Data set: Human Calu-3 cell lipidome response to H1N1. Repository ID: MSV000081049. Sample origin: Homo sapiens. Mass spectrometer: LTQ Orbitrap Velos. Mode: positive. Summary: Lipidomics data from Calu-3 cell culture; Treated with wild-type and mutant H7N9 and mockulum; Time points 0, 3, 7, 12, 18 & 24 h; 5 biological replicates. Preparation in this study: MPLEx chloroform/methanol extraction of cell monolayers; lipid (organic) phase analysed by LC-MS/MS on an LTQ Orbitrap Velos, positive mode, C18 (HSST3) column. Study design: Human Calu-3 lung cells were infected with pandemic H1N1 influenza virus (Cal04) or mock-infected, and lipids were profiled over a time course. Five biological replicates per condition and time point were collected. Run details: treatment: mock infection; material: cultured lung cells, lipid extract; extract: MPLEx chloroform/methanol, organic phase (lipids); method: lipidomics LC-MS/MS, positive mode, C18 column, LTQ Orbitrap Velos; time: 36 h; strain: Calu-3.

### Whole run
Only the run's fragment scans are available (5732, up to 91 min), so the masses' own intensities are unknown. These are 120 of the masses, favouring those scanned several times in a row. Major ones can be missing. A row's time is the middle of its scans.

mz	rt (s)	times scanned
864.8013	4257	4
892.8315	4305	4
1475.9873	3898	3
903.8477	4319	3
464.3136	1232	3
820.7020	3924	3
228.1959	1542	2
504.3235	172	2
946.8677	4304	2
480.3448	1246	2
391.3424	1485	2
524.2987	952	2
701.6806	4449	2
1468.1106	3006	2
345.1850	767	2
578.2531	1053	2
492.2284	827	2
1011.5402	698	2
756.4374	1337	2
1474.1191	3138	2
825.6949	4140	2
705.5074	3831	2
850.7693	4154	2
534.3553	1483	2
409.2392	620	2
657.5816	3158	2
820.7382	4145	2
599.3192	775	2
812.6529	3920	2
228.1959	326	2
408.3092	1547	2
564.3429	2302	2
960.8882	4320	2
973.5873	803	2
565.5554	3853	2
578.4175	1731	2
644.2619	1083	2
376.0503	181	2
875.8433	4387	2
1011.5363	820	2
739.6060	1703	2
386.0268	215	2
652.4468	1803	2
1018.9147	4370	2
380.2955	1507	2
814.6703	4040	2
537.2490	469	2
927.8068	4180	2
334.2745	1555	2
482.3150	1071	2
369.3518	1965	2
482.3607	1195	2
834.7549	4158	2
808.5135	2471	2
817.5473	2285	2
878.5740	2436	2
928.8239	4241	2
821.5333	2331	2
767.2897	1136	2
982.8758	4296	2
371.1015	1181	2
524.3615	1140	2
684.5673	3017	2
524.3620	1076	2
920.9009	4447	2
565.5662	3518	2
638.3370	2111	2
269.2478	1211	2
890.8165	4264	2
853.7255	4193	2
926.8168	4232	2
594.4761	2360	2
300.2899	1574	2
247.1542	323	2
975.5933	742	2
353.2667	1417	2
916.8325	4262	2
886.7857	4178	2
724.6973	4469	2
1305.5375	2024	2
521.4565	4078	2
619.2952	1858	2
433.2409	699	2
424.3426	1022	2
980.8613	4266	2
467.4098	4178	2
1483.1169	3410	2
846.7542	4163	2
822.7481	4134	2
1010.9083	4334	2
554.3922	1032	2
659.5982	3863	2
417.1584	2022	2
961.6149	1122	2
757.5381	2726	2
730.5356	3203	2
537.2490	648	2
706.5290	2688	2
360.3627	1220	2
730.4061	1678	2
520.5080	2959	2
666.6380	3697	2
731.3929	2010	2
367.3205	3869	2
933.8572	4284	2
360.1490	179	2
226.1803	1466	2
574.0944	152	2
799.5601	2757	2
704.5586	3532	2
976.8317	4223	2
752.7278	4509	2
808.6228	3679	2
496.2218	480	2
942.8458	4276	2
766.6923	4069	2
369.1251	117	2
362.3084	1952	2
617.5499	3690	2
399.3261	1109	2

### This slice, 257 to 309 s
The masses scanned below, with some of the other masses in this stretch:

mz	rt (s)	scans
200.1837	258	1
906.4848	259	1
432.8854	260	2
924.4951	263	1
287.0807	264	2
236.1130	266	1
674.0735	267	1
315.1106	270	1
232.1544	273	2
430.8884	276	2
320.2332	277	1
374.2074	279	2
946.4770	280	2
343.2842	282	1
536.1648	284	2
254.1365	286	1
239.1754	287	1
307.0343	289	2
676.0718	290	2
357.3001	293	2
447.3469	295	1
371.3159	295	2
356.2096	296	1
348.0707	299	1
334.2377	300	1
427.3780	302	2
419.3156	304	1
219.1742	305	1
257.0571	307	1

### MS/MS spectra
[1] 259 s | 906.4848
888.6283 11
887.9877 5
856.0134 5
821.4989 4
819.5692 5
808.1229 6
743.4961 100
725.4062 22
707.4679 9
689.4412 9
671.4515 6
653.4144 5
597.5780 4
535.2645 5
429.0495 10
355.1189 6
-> Composition C47H72NO16+; not identified further. This scan alone may not settle the call. Estimated probability 0.98.

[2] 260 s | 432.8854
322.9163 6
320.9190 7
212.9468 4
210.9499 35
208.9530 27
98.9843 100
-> Reads as inorganic or metal-containing ion. Estimated probability 0.80.

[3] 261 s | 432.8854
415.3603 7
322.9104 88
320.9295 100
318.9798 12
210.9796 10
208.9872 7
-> Reads as inorganic or metal-containing ion. This scan alone may not settle the call. Estimated probability 0.78.

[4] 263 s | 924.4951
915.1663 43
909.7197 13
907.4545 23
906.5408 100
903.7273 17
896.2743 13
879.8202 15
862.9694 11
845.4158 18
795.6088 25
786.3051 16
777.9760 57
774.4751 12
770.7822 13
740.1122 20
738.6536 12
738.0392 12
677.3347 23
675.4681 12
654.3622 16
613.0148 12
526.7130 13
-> Ion formula probably C47H74NO17+. Some main peaks are unassigned, so the spectrum may be mixed.

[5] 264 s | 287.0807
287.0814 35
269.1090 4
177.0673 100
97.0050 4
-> Fragment formulas: 177.0673 C7H14O3P+, 97.0050 CH6O3P+. Ion formula probably C9H21O6P2+. Estimated probability 0.67.
Chance of each structure for C9H20O6P2 [M+H]+:
- 28% CCC1(COP(C)(=O)OC)COP(C)(=O)OC1
- 72% something else

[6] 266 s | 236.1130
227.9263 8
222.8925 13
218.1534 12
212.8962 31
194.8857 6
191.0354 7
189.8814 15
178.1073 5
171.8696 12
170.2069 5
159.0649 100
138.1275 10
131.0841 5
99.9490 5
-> Ion formula probably C9H18NO6+. This scan alone may not settle the call. Estimated probability 0.77.
Chance of each structure for C9H14O6 [M+NH4]+:
- 11% triacetin, CC(=O)OCC(COC(C)=O)OC(C)=O
- 89% something else

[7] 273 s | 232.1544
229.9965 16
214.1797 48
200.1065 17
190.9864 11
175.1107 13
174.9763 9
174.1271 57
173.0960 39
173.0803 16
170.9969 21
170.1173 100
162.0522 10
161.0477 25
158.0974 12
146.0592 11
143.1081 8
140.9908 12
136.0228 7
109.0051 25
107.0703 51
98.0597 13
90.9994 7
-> Precursor loses C3H9N to 173.0803. Composition C11H22NO4+; not identified further. This scan alone may not settle the call.

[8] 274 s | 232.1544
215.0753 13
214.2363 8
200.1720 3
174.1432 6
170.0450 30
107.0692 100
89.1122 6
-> Composition C11H22NO4+; not identified further. This scan alone may not settle the call.

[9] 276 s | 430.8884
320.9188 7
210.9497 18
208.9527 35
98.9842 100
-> Reads as inorganic or metal-containing ion. Estimated probability 0.80.

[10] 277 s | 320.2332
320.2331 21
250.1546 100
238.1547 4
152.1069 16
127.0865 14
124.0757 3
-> Assigned product ions: 250.1546 C13H20N3O2+, 152.1069 C9H14NO+. Ion formula probably C18H30N3O2+. Estimated probability 0.73.

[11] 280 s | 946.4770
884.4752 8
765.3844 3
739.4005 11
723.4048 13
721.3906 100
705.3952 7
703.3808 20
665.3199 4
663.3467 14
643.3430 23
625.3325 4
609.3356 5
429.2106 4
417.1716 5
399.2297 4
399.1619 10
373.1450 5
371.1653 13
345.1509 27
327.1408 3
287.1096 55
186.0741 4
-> Assigned product ions: 721.3906 C40H58NaO10+, 287.1096 C11H20NaO7+. Tentatively CC1C=CC=CC=CC=CC=CC=CC=CC(OC2OC(C)C(O)C(N)C2O)CC2OC(O)(CC(O)C(O)CCC(O)CC(O)CC(O)CC(=O)OC(C)C(C)C1O)CC(O)C2C(=O)O or a related isomer (C47H73NO17, [M+Na]+). Estimated probability 0.53. Class: Organooxygen compounds.

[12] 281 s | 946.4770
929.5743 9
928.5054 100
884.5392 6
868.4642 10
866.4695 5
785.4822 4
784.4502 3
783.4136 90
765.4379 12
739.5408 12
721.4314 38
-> Ion formula probably C47H73NNaO17+. Estimated probability 0.64.
Chance of each structure for C47H73NO17 [M+Na]+:
- 28% Amphotericin B, CC1C=CC=CC=CC=CC=CC=CC=CC(OC2OC(C)C(O)C(N)C2O)CC2OC(O)(CC(O)CC(O)C(O)CCC(O)CC(O)CC(=O)OC(C)C(C)C1O)CC(O)C2C(=O)O
- 72% something else

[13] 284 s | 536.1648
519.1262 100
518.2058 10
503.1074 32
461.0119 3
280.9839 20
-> Reads as siloxane background ion. This scan alone may not settle the call. Estimated probability 0.93.

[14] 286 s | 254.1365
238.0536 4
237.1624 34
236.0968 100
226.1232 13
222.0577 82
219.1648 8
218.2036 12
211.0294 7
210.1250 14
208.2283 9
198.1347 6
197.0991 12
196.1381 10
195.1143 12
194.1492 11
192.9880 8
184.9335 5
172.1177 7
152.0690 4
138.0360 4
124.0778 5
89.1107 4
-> Ion formula probably C11H21NNaO4+. This ion alone may not settle the call. Some main peaks are unassigned, so the spectrum may be mixed.

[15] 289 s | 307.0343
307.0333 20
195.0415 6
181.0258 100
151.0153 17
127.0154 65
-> Ranked ion formulas (unconfirmed): C7H17O9P2+, score 0.69; C9H17KO7P+, score 0.25. The first would be C7H16O9P2 as [M+H]+. If C7H17O9P2+: assigned ions: 181.0258 C5H10O5P+, 127.0154 C2H8O4P+. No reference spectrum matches.

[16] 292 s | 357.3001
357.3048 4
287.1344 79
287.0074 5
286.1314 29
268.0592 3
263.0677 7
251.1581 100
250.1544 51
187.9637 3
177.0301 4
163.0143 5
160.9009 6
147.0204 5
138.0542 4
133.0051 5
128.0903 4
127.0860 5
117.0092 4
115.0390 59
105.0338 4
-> Likely formula C21H40O4 ([M+H]+, ion C21H41O4+).

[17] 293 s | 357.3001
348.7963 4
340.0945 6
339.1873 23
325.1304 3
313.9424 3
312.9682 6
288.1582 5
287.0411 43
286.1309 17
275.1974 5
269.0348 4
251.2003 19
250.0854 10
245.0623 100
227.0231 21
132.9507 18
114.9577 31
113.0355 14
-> Composition C21H41O4+; not identified further. This scan alone may not settle the call. Some main peaks are unassigned, so the spectrum may be mixed.

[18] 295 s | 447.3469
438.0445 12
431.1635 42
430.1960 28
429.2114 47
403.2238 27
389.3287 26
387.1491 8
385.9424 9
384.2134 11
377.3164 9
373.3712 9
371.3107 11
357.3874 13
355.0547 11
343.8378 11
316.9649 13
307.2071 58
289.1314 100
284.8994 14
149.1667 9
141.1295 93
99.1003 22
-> Ion formula probably C28H47O4+. Some main peaks are unassigned, so the spectrum may be mixed.

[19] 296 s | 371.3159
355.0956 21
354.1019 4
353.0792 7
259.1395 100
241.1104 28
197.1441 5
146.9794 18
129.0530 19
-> Composition C22H43O4+; not identified further. This scan alone may not settle the call. Some main peaks are unassigned, so the spectrum may be mixed.

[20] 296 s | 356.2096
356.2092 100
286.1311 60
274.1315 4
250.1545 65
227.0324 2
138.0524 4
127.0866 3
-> Ranked ion formulas (unconfirmed): C17H31N3O3P+, score 0.20. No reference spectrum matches.

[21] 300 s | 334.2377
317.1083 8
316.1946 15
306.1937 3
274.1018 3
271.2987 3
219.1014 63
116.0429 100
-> Ion formula probably C20H32NO3+. Some main peaks are unassigned, so the spectrum may be mixed.

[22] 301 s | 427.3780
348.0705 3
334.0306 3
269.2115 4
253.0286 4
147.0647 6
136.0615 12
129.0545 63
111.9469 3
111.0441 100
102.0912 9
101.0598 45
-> Likely formula C26H50O4 ([M+H]+, ion C26H51O4+). Estimated probability 0.98. Class: Fatty Acyls.
Chance of each structure for C26H50O4 [M+H]+:
- 21% bis(8-methylnonyl) hexanedioate, CC(C)CCCCCCCOC(=O)CCCCC(=O)OCCCCCCCC(C)C
- 8% didecyl hexanedioate, CCCCCCCCCCOC(=O)CCCCC(=O)OCCCCCCCCCC
- 3% bis(5-methyl-2-propan-2-ylhexyl) hexanedioate, CC(C)CCC(COC(=O)CCCCC(=O)OCC(CCC(C)C)C(C)C)C(C)C
- 68% something else

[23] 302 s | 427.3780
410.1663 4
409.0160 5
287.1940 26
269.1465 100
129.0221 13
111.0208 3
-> Composition C26H51O4+; not identified further. This scan alone may not settle the call. Some main peaks are unassigned, so the spectrum may be mixed.

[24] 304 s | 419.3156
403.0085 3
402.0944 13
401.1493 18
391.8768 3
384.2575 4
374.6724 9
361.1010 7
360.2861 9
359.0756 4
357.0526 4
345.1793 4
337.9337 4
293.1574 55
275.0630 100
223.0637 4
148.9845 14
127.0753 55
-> Ion formula probably C26H43O4+. Some main peaks are unassigned, so the spectrum may be mixed.

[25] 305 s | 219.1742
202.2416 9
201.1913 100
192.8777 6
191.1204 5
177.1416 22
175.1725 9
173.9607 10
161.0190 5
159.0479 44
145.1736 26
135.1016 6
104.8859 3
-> Precursor loses C2H2O3 to 145.1736. No confident formula. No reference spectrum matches.

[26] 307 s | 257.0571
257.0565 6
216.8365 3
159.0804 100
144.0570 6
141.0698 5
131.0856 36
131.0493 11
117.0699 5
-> Precursor loses H3PO4 to 159.0804. Assigned product ions: 159.0804 C11H11O+, 141.0698 C11H9+, 131.0856 C10H11+, 131.0493 C9H7O+, 117.0699 C9H9+. Ion formula probably C11H14O5P+. Estimated probability 0.61.

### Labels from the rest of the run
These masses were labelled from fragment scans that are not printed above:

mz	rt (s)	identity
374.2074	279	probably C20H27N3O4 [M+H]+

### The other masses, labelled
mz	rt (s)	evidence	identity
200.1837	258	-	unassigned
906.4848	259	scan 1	probably C47H72NO16+
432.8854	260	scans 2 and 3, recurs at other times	probably an inorganic or metal-containing ion (perhaps background, or a peak's tail)
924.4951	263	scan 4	tentatively C47H74NO17+ (the spectrum may be mixed)
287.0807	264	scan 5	tentatively C9H21O6P2+
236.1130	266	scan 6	tentatively C9H18NO6+
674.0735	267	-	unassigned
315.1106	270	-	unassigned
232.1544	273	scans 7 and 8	probably C11H22NO4+
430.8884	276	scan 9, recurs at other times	probably an inorganic or metal-containing ion (perhaps background, or a peak's tail)
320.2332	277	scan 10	tentatively C18H30N3O2+
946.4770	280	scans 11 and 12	tentatively CC1C=CC=CC=CC=CC=CC=CC=CC(OC2OC(C)C(O)C(N)C2O)CC2OC(O)(CC(O)C(O)CCC(O)CC(O)CC(O)CC(=O)OC(C)C(C)C1O)CC(O)C2C(=O)O or an isomer, C47H73NO17 [M+Na]+
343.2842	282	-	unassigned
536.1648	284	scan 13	probably a siloxane background ion
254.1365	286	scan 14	tentatively C11H21NNaO4+ (the spectrum may be mixed)
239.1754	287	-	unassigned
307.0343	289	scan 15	unassigned
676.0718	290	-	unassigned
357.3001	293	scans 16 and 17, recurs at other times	probably C21H40O4 [M+H]+ (perhaps background, or a peak's tail)
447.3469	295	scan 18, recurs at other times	tentatively C28H47O4+ (the spectrum may be mixed) (perhaps background, or a peak's tail)
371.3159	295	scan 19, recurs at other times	probably C22H43O4+ (the spectrum may be mixed) (perhaps background, or a peak's tail)
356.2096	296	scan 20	unassigned
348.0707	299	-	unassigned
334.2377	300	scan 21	tentatively C20H32NO3+ (the spectrum may be mixed)
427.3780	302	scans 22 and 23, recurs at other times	probably C26H50O4 [M+H]+ (perhaps background, or a peak's tail)
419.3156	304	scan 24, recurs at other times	tentatively C26H43O4+ (the spectrum may be mixed) (perhaps background, or a peak's tail)
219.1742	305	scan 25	unassigned
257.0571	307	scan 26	tentatively C11H14O5P+